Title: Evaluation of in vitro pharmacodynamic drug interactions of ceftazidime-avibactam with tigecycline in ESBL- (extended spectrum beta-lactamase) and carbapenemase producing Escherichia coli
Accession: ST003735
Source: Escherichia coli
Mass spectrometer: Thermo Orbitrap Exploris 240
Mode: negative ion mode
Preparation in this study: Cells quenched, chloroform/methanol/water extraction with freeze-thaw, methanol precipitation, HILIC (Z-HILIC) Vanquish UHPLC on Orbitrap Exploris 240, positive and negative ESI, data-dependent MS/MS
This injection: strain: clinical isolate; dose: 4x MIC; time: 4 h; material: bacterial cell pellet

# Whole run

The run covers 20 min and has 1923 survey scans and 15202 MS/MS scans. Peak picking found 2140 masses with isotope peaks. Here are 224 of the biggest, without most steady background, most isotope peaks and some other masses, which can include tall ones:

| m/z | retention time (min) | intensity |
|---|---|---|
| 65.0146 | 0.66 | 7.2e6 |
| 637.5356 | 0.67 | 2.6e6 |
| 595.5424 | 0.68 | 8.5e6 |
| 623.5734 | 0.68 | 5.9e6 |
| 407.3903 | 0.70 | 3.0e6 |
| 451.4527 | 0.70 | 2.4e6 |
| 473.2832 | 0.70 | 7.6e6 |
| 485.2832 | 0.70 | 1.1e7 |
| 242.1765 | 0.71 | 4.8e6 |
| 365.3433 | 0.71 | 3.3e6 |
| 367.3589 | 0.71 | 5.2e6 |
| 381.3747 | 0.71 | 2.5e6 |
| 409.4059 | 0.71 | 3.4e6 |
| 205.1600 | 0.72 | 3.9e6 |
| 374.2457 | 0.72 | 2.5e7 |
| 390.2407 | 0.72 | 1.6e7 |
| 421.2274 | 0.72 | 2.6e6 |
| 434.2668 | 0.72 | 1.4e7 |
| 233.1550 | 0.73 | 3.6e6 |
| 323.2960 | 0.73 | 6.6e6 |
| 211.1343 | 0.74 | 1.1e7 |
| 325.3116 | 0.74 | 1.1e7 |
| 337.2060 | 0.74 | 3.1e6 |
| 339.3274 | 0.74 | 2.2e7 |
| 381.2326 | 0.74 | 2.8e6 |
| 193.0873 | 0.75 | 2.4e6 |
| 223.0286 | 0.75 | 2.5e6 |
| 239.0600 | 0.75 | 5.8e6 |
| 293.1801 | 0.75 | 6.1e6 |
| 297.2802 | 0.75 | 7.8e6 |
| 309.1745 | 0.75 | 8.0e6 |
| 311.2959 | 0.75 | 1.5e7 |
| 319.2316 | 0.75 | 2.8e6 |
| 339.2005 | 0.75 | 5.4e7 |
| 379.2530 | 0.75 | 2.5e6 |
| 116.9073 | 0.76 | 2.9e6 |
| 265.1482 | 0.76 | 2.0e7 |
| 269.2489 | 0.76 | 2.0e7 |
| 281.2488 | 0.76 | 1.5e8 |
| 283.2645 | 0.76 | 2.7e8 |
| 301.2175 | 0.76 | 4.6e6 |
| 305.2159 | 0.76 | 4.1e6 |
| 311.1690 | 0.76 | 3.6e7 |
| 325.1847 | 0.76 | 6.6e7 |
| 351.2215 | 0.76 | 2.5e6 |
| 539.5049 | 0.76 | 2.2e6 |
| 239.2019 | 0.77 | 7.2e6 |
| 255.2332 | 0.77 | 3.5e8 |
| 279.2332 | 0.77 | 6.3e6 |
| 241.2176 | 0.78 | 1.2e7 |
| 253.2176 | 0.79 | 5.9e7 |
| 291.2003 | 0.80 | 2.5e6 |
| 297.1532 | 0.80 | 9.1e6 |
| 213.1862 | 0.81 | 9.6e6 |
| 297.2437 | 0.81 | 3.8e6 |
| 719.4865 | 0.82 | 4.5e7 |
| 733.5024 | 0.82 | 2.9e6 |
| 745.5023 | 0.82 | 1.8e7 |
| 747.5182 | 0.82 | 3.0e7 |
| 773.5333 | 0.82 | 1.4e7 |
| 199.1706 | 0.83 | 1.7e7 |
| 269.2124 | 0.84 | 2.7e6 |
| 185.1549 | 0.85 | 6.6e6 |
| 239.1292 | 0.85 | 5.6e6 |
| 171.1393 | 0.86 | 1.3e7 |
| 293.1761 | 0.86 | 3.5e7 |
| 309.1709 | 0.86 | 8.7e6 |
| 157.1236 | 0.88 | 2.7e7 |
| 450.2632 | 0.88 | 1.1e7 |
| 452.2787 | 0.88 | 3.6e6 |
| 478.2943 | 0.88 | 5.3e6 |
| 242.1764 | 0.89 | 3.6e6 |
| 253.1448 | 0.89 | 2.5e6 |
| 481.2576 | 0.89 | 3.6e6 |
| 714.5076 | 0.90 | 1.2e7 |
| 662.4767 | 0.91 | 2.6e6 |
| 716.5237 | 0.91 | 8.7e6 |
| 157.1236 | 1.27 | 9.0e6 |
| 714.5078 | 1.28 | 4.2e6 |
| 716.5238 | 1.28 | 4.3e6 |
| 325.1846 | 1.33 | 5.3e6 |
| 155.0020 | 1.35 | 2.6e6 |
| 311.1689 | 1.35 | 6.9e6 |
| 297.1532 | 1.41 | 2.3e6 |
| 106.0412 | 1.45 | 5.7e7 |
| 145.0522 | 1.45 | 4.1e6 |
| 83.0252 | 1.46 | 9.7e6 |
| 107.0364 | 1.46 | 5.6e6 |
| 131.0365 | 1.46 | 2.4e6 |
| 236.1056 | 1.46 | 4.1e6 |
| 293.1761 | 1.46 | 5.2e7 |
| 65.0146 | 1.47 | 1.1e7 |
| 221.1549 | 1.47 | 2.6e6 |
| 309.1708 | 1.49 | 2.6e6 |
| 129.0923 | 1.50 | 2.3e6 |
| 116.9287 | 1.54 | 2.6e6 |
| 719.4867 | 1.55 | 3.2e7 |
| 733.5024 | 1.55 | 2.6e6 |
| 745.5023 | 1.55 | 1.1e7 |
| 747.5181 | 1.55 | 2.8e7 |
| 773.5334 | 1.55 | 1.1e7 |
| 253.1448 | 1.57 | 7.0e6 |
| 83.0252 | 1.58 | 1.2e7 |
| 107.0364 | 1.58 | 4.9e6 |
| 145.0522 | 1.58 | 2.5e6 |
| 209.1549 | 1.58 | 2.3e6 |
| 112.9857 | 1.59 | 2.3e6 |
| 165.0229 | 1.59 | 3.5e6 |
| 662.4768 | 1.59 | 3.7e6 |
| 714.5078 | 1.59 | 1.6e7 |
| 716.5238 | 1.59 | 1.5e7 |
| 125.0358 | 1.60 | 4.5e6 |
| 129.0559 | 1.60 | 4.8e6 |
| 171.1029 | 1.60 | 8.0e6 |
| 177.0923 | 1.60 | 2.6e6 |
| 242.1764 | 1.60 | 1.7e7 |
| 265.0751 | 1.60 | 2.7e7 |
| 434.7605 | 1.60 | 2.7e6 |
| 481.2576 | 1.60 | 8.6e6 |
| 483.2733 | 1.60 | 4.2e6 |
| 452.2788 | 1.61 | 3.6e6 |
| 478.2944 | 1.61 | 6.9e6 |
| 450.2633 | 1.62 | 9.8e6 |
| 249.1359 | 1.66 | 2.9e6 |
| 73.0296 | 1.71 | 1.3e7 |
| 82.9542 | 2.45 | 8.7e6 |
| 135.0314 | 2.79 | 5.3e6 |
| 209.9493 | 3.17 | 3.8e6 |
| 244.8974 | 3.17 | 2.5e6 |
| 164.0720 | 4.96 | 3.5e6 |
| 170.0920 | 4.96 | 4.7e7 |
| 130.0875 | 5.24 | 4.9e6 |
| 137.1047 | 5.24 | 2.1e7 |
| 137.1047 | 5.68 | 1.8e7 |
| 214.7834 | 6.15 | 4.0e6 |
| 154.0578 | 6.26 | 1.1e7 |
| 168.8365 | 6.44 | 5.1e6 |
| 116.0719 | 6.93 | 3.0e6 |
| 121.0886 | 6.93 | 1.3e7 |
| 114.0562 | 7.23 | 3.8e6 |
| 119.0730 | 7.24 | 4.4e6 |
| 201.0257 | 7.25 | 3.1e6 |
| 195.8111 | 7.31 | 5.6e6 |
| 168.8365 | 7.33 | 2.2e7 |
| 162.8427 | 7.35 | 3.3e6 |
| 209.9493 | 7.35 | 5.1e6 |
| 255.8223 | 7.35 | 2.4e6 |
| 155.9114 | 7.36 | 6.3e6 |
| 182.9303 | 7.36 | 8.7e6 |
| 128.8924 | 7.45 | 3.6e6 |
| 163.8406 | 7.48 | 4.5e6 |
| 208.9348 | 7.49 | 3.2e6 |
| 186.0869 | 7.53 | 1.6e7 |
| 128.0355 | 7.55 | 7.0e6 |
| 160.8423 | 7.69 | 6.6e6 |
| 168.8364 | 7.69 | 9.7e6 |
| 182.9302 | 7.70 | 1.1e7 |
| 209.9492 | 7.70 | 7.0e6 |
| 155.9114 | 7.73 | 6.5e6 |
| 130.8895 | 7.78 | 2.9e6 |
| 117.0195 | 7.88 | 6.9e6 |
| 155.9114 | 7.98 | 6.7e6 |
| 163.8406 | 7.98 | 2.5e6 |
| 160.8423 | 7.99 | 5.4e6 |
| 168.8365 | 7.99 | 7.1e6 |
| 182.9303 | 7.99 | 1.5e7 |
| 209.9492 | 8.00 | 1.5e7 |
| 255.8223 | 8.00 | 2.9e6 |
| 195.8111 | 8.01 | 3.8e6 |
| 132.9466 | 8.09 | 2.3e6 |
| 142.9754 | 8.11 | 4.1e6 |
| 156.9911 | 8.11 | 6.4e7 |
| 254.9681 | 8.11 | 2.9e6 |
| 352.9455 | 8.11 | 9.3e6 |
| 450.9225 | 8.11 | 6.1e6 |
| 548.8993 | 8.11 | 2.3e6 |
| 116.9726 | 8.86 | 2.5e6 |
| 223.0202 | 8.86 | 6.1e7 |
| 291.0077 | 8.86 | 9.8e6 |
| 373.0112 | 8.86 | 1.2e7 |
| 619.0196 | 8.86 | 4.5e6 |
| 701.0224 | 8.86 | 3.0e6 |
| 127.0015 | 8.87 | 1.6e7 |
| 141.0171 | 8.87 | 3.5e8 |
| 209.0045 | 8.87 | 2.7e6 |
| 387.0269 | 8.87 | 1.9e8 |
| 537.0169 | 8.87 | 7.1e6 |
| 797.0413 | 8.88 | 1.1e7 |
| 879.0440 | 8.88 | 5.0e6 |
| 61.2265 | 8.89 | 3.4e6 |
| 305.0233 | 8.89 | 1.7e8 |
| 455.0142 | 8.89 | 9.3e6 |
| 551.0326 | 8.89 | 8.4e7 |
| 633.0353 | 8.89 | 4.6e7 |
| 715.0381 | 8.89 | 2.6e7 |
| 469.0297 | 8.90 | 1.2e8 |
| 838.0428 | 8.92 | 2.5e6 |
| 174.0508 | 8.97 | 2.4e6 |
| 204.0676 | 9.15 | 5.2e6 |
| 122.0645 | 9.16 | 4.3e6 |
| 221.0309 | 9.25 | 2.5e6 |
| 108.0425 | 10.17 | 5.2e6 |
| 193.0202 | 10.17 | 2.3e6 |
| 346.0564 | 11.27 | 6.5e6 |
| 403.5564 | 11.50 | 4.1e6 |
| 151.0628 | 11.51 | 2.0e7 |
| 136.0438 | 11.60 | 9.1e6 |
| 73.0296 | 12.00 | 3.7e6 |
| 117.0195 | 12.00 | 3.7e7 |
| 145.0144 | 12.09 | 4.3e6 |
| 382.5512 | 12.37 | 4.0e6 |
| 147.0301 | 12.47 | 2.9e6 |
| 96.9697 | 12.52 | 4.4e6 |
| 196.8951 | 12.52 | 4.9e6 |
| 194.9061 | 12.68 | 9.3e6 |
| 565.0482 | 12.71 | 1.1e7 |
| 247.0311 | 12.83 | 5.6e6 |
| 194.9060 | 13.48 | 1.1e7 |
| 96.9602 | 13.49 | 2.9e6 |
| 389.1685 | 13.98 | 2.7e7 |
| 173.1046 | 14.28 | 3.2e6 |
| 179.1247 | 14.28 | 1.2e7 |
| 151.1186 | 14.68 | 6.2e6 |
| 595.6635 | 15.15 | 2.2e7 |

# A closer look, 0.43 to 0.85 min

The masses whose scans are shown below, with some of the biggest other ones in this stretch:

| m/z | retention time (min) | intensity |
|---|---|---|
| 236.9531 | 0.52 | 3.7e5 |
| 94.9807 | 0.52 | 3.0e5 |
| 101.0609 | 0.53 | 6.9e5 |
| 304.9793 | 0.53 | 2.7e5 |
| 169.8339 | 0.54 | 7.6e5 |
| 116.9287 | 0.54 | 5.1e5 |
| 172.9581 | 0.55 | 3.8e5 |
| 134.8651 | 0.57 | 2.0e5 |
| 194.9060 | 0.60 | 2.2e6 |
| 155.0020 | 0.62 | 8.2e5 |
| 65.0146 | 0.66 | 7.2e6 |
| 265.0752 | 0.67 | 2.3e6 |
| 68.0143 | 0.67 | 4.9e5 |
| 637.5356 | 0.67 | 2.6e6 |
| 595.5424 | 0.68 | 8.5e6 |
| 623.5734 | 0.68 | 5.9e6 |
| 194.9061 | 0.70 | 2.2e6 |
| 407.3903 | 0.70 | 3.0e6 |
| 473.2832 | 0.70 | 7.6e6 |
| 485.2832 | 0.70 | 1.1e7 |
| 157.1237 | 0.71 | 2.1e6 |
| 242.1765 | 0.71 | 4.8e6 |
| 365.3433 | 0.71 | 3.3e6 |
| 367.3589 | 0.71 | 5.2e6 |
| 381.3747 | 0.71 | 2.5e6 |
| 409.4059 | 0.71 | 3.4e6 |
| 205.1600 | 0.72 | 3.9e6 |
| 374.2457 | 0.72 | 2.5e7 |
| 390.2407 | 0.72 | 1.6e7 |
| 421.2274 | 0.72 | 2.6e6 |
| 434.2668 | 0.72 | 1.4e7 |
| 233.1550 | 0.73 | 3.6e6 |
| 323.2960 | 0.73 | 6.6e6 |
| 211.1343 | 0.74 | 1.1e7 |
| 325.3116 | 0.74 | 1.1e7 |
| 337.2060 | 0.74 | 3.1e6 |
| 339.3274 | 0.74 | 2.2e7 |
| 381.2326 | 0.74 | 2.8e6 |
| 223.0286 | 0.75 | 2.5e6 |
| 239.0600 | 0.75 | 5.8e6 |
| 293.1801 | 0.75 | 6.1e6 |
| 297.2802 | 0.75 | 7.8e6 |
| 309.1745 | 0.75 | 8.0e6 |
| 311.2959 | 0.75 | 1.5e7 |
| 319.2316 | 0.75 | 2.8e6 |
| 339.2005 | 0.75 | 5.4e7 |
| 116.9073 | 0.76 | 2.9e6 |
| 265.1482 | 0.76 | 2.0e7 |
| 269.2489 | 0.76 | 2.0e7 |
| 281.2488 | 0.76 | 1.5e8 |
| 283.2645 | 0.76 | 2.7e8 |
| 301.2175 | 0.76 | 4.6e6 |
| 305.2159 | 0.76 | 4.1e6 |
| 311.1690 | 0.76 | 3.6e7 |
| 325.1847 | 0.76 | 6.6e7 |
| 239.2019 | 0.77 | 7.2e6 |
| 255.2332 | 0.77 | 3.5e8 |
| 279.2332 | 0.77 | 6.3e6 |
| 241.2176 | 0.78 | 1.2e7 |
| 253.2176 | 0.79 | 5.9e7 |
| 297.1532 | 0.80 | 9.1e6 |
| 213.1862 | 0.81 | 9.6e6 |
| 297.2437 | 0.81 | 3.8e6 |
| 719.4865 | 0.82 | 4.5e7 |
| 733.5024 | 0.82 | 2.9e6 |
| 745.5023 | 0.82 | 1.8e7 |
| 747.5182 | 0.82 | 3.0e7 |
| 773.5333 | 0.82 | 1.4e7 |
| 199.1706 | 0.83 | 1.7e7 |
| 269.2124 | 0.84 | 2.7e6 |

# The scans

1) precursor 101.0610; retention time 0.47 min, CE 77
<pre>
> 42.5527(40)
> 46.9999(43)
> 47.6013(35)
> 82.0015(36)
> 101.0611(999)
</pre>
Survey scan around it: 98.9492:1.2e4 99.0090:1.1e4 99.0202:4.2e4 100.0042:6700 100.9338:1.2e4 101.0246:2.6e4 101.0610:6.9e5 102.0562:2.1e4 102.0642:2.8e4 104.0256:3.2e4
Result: Ion formula C5H9O2-; adduct and structure open. This scan alone may not settle the call.

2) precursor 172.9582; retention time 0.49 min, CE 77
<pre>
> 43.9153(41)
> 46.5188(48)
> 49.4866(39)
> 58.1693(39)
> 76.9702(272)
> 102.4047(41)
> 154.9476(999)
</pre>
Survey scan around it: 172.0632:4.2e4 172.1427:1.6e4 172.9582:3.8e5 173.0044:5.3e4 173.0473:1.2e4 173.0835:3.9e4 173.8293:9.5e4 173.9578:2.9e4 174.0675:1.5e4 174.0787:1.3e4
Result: Best ion formula, uncertain: C2H5O5S2-. This scan alone may not settle the call. Estimated probability 0.70.
Peaks:
  76.9702: CHO2S- (loss of CH4O3S)
  154.9476: C2H3O4S2- (loss of H2O)

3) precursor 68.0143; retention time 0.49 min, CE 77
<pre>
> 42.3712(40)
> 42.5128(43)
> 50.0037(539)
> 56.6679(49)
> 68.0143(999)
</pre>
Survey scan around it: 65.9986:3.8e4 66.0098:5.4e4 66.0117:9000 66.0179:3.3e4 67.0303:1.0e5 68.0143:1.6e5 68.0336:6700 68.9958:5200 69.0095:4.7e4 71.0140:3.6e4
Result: Ion C3H2NO-, likely [M-H]- of C3H3NO; structure open. This scan alone may not settle the call. Estimated probability 0.85.
Peaks:
  50.0037: C3N- (loss of H2O)
  68.0143: precursor

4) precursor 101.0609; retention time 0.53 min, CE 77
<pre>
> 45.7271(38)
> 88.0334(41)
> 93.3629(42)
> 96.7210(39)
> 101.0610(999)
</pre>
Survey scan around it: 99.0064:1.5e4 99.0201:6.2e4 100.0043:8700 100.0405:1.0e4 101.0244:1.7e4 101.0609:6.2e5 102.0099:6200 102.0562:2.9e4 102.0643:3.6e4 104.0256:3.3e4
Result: Ion formula C5H9O2-; adduct and structure open. This scan alone may not settle the call.

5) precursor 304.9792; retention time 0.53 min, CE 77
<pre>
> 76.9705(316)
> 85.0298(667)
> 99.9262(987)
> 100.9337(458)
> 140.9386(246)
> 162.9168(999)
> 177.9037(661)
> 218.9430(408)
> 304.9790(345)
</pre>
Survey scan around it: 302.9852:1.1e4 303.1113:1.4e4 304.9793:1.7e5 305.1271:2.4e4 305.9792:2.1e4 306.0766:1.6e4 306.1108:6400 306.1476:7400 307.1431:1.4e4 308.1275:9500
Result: Reads as inorganic or metal-containing ion. Estimated probability 0.80.

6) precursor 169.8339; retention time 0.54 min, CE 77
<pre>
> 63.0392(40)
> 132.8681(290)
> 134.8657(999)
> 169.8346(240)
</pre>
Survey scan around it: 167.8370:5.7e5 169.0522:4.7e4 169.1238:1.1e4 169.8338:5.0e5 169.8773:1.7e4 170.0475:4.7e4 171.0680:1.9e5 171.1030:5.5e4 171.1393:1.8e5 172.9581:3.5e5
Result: Reads as inorganic or metal-containing ion. This scan alone may not settle the call. Estimated probability 0.78.

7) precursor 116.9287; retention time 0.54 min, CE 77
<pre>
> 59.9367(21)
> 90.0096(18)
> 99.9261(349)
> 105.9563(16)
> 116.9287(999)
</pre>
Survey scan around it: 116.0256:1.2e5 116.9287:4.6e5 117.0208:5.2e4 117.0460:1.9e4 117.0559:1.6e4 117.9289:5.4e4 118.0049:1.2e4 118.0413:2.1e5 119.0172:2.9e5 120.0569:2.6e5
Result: Reads as inorganic or metal-containing ion. Estimated probability 0.65.

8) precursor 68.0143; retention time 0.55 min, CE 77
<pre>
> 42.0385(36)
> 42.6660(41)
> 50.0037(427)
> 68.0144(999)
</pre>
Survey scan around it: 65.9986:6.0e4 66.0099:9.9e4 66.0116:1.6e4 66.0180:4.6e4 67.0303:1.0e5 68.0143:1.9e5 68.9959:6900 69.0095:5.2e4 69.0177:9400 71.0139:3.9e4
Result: Ion C3H2NO-, likely [M-H]- of C3H3NO; structure open. This scan alone may not settle the call. Estimated probability 0.85.
Peaks:
  50.0037: C3N- (loss of H2O)
  68.0144: precursor

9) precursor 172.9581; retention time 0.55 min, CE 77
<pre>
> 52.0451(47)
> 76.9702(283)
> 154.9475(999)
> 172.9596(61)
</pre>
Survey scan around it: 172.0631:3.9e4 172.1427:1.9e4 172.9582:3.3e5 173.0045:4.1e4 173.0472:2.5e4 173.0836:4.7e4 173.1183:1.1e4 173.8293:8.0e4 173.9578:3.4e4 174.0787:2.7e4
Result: Best ion formula, uncertain: C2H5O5S2-. This scan alone may not settle the call. Estimated probability 0.70.
Peaks:
  76.9702: CHO2S- (loss of CH4O3S)
  154.9475: C2H3O4S2- (loss of H2O)
  172.9596: precursor

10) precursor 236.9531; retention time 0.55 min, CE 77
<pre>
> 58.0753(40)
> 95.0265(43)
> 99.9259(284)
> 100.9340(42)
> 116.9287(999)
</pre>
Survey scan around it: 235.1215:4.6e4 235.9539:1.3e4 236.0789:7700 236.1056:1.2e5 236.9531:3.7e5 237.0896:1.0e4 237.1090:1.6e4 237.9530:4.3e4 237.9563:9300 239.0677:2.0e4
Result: Reads as inorganic or metal-containing ion. This scan alone may not settle the call. Estimated probability 0.78.

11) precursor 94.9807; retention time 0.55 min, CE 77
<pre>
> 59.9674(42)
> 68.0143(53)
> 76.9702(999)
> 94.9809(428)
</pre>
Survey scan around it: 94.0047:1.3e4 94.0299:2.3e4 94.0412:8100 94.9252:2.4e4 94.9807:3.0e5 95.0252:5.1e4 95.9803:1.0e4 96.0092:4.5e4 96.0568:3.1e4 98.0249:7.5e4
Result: Ion CH3O3S-, likely [M-H]- of CH4O3S; structure open. This scan alone may not settle the call. Estimated probability 0.73.
Peaks:
  76.9702: CHO2S- (loss of H2O)
  94.9809: precursor
Structure candidates for CH4O3S [M-H]-, most likely first:
  Methanesulfonic acid, CS(=O)(=O)O (29%)
  C=S(=O)(O)O (5%)
  hydroxymethanesulfinic acid, O=S(O)CO (3%)
  none of these (63%)

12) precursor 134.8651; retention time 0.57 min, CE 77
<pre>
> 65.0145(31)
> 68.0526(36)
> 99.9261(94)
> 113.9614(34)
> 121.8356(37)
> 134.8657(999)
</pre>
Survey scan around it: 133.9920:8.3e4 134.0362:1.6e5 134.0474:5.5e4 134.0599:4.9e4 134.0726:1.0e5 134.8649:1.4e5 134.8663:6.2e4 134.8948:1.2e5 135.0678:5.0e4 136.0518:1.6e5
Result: Reads as inorganic or metal-containing ion. Estimated probability 0.65. The spectrum may be mixed.

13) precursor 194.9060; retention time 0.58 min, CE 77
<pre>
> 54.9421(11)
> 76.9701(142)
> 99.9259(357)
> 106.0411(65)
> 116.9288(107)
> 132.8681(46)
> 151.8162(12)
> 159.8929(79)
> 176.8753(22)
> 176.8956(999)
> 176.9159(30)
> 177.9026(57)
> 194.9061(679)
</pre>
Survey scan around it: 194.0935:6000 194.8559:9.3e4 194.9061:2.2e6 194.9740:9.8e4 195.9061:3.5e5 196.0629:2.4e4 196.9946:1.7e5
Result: Reads as inorganic or metal-containing ion. Estimated probability 0.80.

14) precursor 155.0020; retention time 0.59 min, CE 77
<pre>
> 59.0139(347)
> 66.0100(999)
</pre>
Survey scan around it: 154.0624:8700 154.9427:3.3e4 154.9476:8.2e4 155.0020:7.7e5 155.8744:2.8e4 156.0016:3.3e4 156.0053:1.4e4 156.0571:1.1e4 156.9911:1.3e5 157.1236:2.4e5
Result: Best ion formula, uncertain: C3H7O5S-. This scan alone may not settle the call.

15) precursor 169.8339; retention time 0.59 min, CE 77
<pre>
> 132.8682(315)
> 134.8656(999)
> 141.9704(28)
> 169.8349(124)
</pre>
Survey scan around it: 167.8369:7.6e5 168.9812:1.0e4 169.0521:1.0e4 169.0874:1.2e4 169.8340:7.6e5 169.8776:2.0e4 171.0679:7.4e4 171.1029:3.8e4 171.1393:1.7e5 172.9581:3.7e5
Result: Reads as inorganic or metal-containing ion. This scan alone may not settle the call. Estimated probability 0.78.

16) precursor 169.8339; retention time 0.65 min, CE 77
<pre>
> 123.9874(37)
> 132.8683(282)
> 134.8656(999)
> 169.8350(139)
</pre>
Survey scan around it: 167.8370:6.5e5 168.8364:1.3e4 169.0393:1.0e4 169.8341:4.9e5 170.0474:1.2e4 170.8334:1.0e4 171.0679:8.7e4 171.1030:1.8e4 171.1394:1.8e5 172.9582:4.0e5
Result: Reads as inorganic or metal-containing ion. This scan alone may not settle the call. Estimated probability 0.78.

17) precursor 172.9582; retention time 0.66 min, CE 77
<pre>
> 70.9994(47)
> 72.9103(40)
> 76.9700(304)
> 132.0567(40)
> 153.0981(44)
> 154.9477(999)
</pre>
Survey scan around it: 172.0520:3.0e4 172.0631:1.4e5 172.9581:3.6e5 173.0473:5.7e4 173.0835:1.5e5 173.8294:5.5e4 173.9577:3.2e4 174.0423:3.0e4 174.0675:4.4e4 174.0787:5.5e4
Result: Reads as inorganic or metal-containing ion. Estimated probability 0.65.

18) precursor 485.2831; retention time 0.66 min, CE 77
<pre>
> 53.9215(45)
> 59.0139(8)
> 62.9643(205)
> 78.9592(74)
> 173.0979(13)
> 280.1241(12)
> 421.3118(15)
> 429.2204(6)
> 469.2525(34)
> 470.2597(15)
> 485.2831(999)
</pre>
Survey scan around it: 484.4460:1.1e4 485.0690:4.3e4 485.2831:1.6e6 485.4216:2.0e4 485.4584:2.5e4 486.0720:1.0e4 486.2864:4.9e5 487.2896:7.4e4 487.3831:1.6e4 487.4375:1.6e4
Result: Ion C29H42O4P-, likely [M-H]- of C29H43O4P; structure open. Estimated probability 0.90.
Peaks:
  78.9592: O3P-
  173.0979: C12H13O-
  469.2525: C28H38O4P- (loss of CH4)
  485.2831: precursor
Structure candidates for C29H43O4P [M-H]-, most likely first:
  CC(C)(C)c1cc2c(c(C(C)(C)C)c1)OP(=O)(O)Oc1c(cc(C(C)(C)C)cc1C(C)(C)C)C2 (34%)
  CC(C)(C)c1cc(C(C)(C)C)c2cc1Cc1cc(c(C(C)(C)C)cc1C(C)(C)C)OP(=O)(O)O2 (6%)
  CC(C)(C)c1c2ccc(c1C(C)(C)C)OP(=O)(O)Oc1ccc(c(C(C)(C)C)c1C(C)(C)C)C2 (5%)
  CC(C)(C)c1cc2c(c(C(C)(C)C)c1)OP(O)Oc1c(cc(C(C)(C)C)c(O)c1C(C)(C)C)C2 (in silico) (5%)
  none of these (50%)

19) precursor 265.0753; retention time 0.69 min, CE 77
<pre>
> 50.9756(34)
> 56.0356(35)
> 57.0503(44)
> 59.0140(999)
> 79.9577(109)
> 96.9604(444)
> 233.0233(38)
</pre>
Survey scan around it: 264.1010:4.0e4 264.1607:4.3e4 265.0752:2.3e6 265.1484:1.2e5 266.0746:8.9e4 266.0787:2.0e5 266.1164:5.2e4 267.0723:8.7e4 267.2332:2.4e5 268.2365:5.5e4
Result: Best ion formula, uncertain: C10H17O6S-. This scan alone may not settle the call. Estimated probability 0.83.
Peaks:
  59.0140: C2H3O2-
  96.9604: HO4S-

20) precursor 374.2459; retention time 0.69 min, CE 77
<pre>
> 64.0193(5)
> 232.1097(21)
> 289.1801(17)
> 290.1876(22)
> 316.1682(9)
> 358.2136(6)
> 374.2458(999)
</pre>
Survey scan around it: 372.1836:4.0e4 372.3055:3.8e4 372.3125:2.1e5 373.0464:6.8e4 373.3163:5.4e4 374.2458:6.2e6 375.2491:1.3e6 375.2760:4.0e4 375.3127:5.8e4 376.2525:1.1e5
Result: Tentatively CC(C)(C)C(=O)Nc1cc(NC(=O)C(C)(C)C)cc(NC(=O)C(C)(C)C)c1 (C21H33N3O3, [M-H]-). Estimated probability 0.64.
Peaks:
  64.0193: C4H2N-
  232.1097: C12H14N3O2-
  289.1801: C16H23N3O2-•
  290.1876: C16H24N3O2- (loss of C5H8O)
  358.2136: C20H28N3O3- (loss of CH4)
  374.2458: precursor
Structure candidates for C21H33N3O3 [M-H]-, most likely first:
  CC(C)(C)C(=O)Nc1cc(NC(=O)C(C)(C)C)cc(NC(=O)C(C)(C)C)c1 (64%)
  CC(C)(C)C(=O)Nc1ccc(NC(=O)C(C)(C)C)c(NC(=O)C(C)(C)C)c1 (3%)
  none of these (33%)

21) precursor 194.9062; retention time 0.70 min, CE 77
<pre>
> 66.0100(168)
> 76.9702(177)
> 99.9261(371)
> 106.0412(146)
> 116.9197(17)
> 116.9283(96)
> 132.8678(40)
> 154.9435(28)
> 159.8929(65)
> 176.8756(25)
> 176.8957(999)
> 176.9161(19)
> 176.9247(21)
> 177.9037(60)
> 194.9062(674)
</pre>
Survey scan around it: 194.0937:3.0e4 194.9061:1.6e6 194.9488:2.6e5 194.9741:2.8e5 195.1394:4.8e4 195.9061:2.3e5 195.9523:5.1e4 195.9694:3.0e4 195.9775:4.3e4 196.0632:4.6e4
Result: Reads as inorganic or metal-containing ion. Estimated probability 0.80.

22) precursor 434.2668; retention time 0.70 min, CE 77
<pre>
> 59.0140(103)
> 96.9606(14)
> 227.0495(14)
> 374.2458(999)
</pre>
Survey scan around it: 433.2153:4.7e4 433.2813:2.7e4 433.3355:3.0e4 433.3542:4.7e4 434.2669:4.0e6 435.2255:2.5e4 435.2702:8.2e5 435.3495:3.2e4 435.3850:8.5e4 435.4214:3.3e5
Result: Comes out with scan 20, and together they fit one molecule, C21H33N3O3, as [M-H]- there and [M+CH3COO]- here. So this ion is probably C23H36N3O5-.
Peaks:
  59.0140: C2H3O2-
  374.2458: C21H32N3O3- (loss of C2H4O2)
Structure candidates for C21H33N3O3 [M+CH3COO]-, most likely first:
  CC(C)(C)C(=O)Nc1cc(NC(=O)C(C)(C)C)cc(NC(=O)C(C)(C)C)c1 (49%)
  N-[3,5-bis(3-methylbutanoylamino)phenyl]-3-methylbutanamide, CC(C)CC(=O)Nc1cc(NC(=O)CC(C)C)cc(NC(=O)CC(C)C)c1 (4%)
  none of these (47%)

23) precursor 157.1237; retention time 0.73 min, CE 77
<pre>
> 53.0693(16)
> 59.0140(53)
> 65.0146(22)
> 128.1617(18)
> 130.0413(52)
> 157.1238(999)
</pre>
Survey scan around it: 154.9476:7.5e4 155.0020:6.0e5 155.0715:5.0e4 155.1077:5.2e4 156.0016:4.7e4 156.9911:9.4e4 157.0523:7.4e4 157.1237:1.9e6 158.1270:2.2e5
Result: Ion C9H17O2-, likely [M-H]- of C9H18O2; structure open.

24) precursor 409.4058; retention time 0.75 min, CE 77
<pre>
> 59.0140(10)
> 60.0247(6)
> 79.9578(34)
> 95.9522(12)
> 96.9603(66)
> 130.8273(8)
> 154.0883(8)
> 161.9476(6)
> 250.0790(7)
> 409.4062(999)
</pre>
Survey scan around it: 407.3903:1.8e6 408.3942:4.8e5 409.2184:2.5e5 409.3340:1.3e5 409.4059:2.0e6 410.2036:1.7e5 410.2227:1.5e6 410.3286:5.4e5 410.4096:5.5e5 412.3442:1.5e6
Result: Best ion formula, uncertain: C27H53O2-.

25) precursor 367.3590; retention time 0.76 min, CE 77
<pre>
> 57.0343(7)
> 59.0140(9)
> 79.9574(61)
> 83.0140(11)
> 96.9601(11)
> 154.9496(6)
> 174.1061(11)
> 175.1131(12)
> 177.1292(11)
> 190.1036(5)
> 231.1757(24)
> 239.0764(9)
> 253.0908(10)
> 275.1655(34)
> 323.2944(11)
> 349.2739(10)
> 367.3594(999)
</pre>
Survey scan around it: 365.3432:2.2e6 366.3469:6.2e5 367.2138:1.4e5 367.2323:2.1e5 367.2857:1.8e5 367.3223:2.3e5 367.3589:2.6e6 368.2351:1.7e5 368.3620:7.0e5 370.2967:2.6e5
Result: Ion C24H47O2-, likely [M-H]- of C24H48O2; structure open.

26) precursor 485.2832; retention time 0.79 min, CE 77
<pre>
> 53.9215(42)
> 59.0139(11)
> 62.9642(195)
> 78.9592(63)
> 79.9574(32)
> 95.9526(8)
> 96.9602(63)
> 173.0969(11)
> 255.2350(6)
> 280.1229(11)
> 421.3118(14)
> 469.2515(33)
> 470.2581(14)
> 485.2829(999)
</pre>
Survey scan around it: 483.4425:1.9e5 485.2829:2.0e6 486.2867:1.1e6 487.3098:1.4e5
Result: Ion C29H42O4P-, likely [M-H]- of C29H43O4P; structure open. Estimated probability 0.88.
Peaks:
  78.9592: O3P-
  173.0969: C12H13O-
  469.2515: C28H38O4P- (loss of CH4)
  485.2829: precursor
Structure candidates for C29H43O4P [M-H]-, most likely first:
  CC(C)(C)c1cc2c(c(C(C)(C)C)c1)OP(=O)(O)Oc1c(cc(C(C)(C)C)cc1C(C)(C)C)C2 (34%)
  CC(C)(C)c1cc(C(C)(C)C)c2cc1Cc1cc(c(C(C)(C)C)cc1C(C)(C)C)OP(=O)(O)O2 (6%)
  CC(C)(C)c1c2ccc(c1C(C)(C)C)OP(=O)(O)Oc1ccc(c(C(C)(C)C)c1C(C)(C)C)C2 (5%)
  CC(C)(C)c1cc2c(c(C(C)(C)C)c1)OP(O)Oc1c(cc(C(C)(C)C)c(O)c1C(C)(C)C)C2 (in silico) (5%)
  none of these (50%)

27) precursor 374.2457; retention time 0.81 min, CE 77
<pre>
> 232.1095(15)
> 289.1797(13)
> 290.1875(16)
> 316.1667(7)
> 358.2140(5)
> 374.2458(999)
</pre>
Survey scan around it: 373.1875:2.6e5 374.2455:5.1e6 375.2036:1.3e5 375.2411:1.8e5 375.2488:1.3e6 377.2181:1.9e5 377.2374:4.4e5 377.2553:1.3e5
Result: Tentatively CC(C)(C)C(=O)Nc1cc(NC(=O)C(C)(C)C)cc(NC(=O)C(C)(C)C)c1 (C21H33N3O3, [M-H]-). Estimated probability 0.65. Class: Benzene and substituted derivatives.
Peaks:
  232.1095: C12H14N3O2-
  289.1797: C16H23N3O2-•
  290.1875: C16H24N3O2- (loss of C5H8O)
  316.1667: C17H22N3O3- (loss of C4H10)
  358.2140: C20H28N3O3- (loss of CH4)
  374.2458: precursor
Structure candidates for C21H33N3O3 [M-H]-, most likely first:
  CC(C)(C)C(=O)Nc1cc(NC(=O)C(C)(C)C)cc(NC(=O)C(C)(C)C)c1 (65%)
  CC(C)(C)C(=O)Nc1ccc(NC(=O)C(C)(C)C)c(NC(=O)C(C)(C)C)c1 (3%)
  none of these (32%)

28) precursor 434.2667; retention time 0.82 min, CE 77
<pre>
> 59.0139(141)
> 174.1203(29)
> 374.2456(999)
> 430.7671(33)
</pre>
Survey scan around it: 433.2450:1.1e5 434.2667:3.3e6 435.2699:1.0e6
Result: Elutes with scan 20, and the two masses fit one molecule, C21H33N3O3, as [M-H]- there and [M+CH3COO]- here. That would make the ion C23H36N3O5-.
Peaks:
  59.0139: C2H3O2-
  374.2456: C21H32N3O3- (loss of C2H4O2)

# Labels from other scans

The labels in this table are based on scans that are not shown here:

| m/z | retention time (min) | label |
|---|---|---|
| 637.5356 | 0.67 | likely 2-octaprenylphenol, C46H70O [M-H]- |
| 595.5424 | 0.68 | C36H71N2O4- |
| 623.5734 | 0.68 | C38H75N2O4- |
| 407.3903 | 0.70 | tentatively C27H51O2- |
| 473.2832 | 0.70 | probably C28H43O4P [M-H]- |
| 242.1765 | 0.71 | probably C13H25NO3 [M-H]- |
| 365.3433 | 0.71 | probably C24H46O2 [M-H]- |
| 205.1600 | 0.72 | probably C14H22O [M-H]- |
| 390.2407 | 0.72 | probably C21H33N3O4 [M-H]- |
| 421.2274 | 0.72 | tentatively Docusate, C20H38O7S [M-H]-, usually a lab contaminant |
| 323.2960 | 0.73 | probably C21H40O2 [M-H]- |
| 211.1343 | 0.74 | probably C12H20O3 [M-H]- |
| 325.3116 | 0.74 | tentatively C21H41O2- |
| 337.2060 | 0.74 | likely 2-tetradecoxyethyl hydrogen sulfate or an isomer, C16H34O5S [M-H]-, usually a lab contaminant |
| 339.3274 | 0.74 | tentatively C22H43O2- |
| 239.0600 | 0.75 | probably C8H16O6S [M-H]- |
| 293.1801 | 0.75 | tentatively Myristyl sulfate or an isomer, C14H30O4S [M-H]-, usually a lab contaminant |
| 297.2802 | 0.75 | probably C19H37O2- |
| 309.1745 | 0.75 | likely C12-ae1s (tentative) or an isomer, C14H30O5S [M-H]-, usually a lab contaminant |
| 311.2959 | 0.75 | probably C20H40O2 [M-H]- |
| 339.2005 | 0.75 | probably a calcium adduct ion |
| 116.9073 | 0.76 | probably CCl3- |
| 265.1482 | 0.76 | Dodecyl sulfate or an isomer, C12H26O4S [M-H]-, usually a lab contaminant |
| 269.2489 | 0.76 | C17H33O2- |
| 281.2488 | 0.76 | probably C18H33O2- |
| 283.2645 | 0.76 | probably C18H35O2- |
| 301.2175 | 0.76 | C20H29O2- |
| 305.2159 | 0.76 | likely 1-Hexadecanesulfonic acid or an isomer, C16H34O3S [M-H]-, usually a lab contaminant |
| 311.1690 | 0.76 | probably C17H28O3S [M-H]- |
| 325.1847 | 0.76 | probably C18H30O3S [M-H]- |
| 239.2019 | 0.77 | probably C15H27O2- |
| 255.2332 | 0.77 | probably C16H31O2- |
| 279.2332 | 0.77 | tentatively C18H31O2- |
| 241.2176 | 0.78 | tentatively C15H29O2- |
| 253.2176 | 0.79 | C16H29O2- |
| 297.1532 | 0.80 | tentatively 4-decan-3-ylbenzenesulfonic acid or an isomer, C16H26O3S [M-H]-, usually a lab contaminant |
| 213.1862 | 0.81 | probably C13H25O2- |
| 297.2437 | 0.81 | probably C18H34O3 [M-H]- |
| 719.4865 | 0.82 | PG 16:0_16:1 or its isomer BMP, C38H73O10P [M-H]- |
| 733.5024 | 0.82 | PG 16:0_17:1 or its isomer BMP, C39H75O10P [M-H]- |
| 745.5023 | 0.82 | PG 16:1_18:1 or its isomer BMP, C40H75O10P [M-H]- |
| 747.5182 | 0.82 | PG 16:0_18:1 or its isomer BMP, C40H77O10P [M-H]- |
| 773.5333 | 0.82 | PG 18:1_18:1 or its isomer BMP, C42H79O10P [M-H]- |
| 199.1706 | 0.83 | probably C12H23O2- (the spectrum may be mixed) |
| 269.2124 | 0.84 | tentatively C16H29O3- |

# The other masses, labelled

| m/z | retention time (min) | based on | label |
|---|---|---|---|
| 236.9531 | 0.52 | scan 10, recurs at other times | probably an inorganic or metal-containing ion (perhaps background, or a peak's tail) |
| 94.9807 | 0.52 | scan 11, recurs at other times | probably CH4O3S [M-H]- (perhaps background, or a peak's tail) |
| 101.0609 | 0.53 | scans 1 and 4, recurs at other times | probably C5H9O2- (perhaps background, or a peak's tail) |
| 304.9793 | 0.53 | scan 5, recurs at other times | probably an inorganic or metal-containing ion (perhaps background, or a peak's tail) |
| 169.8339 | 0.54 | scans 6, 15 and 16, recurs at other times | probably an inorganic or metal-containing ion (perhaps background, or a peak's tail) |
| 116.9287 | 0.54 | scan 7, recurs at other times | probably an inorganic or metal-containing ion (perhaps background, or a peak's tail) |
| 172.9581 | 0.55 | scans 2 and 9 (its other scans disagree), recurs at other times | tentatively C2H5O5S2- (perhaps background, or a peak's tail) |
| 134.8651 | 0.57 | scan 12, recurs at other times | probably an inorganic or metal-containing ion (perhaps background, or a peak's tail) |
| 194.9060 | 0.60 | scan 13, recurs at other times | probably an inorganic or metal-containing ion (perhaps background, or a peak's tail) |
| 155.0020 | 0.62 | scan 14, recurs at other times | tentatively C3H7O5S- (perhaps background, or a peak's tail) |
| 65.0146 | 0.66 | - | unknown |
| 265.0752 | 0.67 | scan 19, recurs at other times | tentatively C10H17O6S- (perhaps background, or a peak's tail) |
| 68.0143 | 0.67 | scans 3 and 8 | probably C3H3NO [M-H]- |
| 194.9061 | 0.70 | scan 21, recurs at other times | probably an inorganic or metal-containing ion (perhaps background, or a peak's tail) |
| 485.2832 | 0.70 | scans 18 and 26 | probably C29H43O4P [M-H]- |
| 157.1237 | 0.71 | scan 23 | probably C9H18O2 [M-H]- |
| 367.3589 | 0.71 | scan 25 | probably C24H48O2 [M-H]- |
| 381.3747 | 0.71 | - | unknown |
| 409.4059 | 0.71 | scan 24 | tentatively C27H53O2- |
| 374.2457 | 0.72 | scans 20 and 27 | tentatively CC(C)(C)C(=O)Nc1cc(NC(=O)C(C)(C)C)cc(NC(=O)C(C)(C)C)c1, C21H33N3O3 [M-H]-, usually a lab contaminant |
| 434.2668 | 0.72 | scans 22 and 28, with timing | probably [M+CH3COO]- of the molecule that gives 374.2457 (C21H33N3O3), usually a lab contaminant |
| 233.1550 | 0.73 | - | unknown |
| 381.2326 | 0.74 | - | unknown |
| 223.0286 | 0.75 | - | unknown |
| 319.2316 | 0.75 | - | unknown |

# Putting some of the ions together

- At 0.72 min, 2 masses probably come from one molecule, tentatively CC(C)(C)C(=O)Nc1cc(NC(=O)C(C)(C)C)cc(NC(=O)C(C)(C)C)c1 (C21H33N3O3), usually a lab contaminant: 374.2457 [M-H]- and 434.2668 [M+CH3COO]-.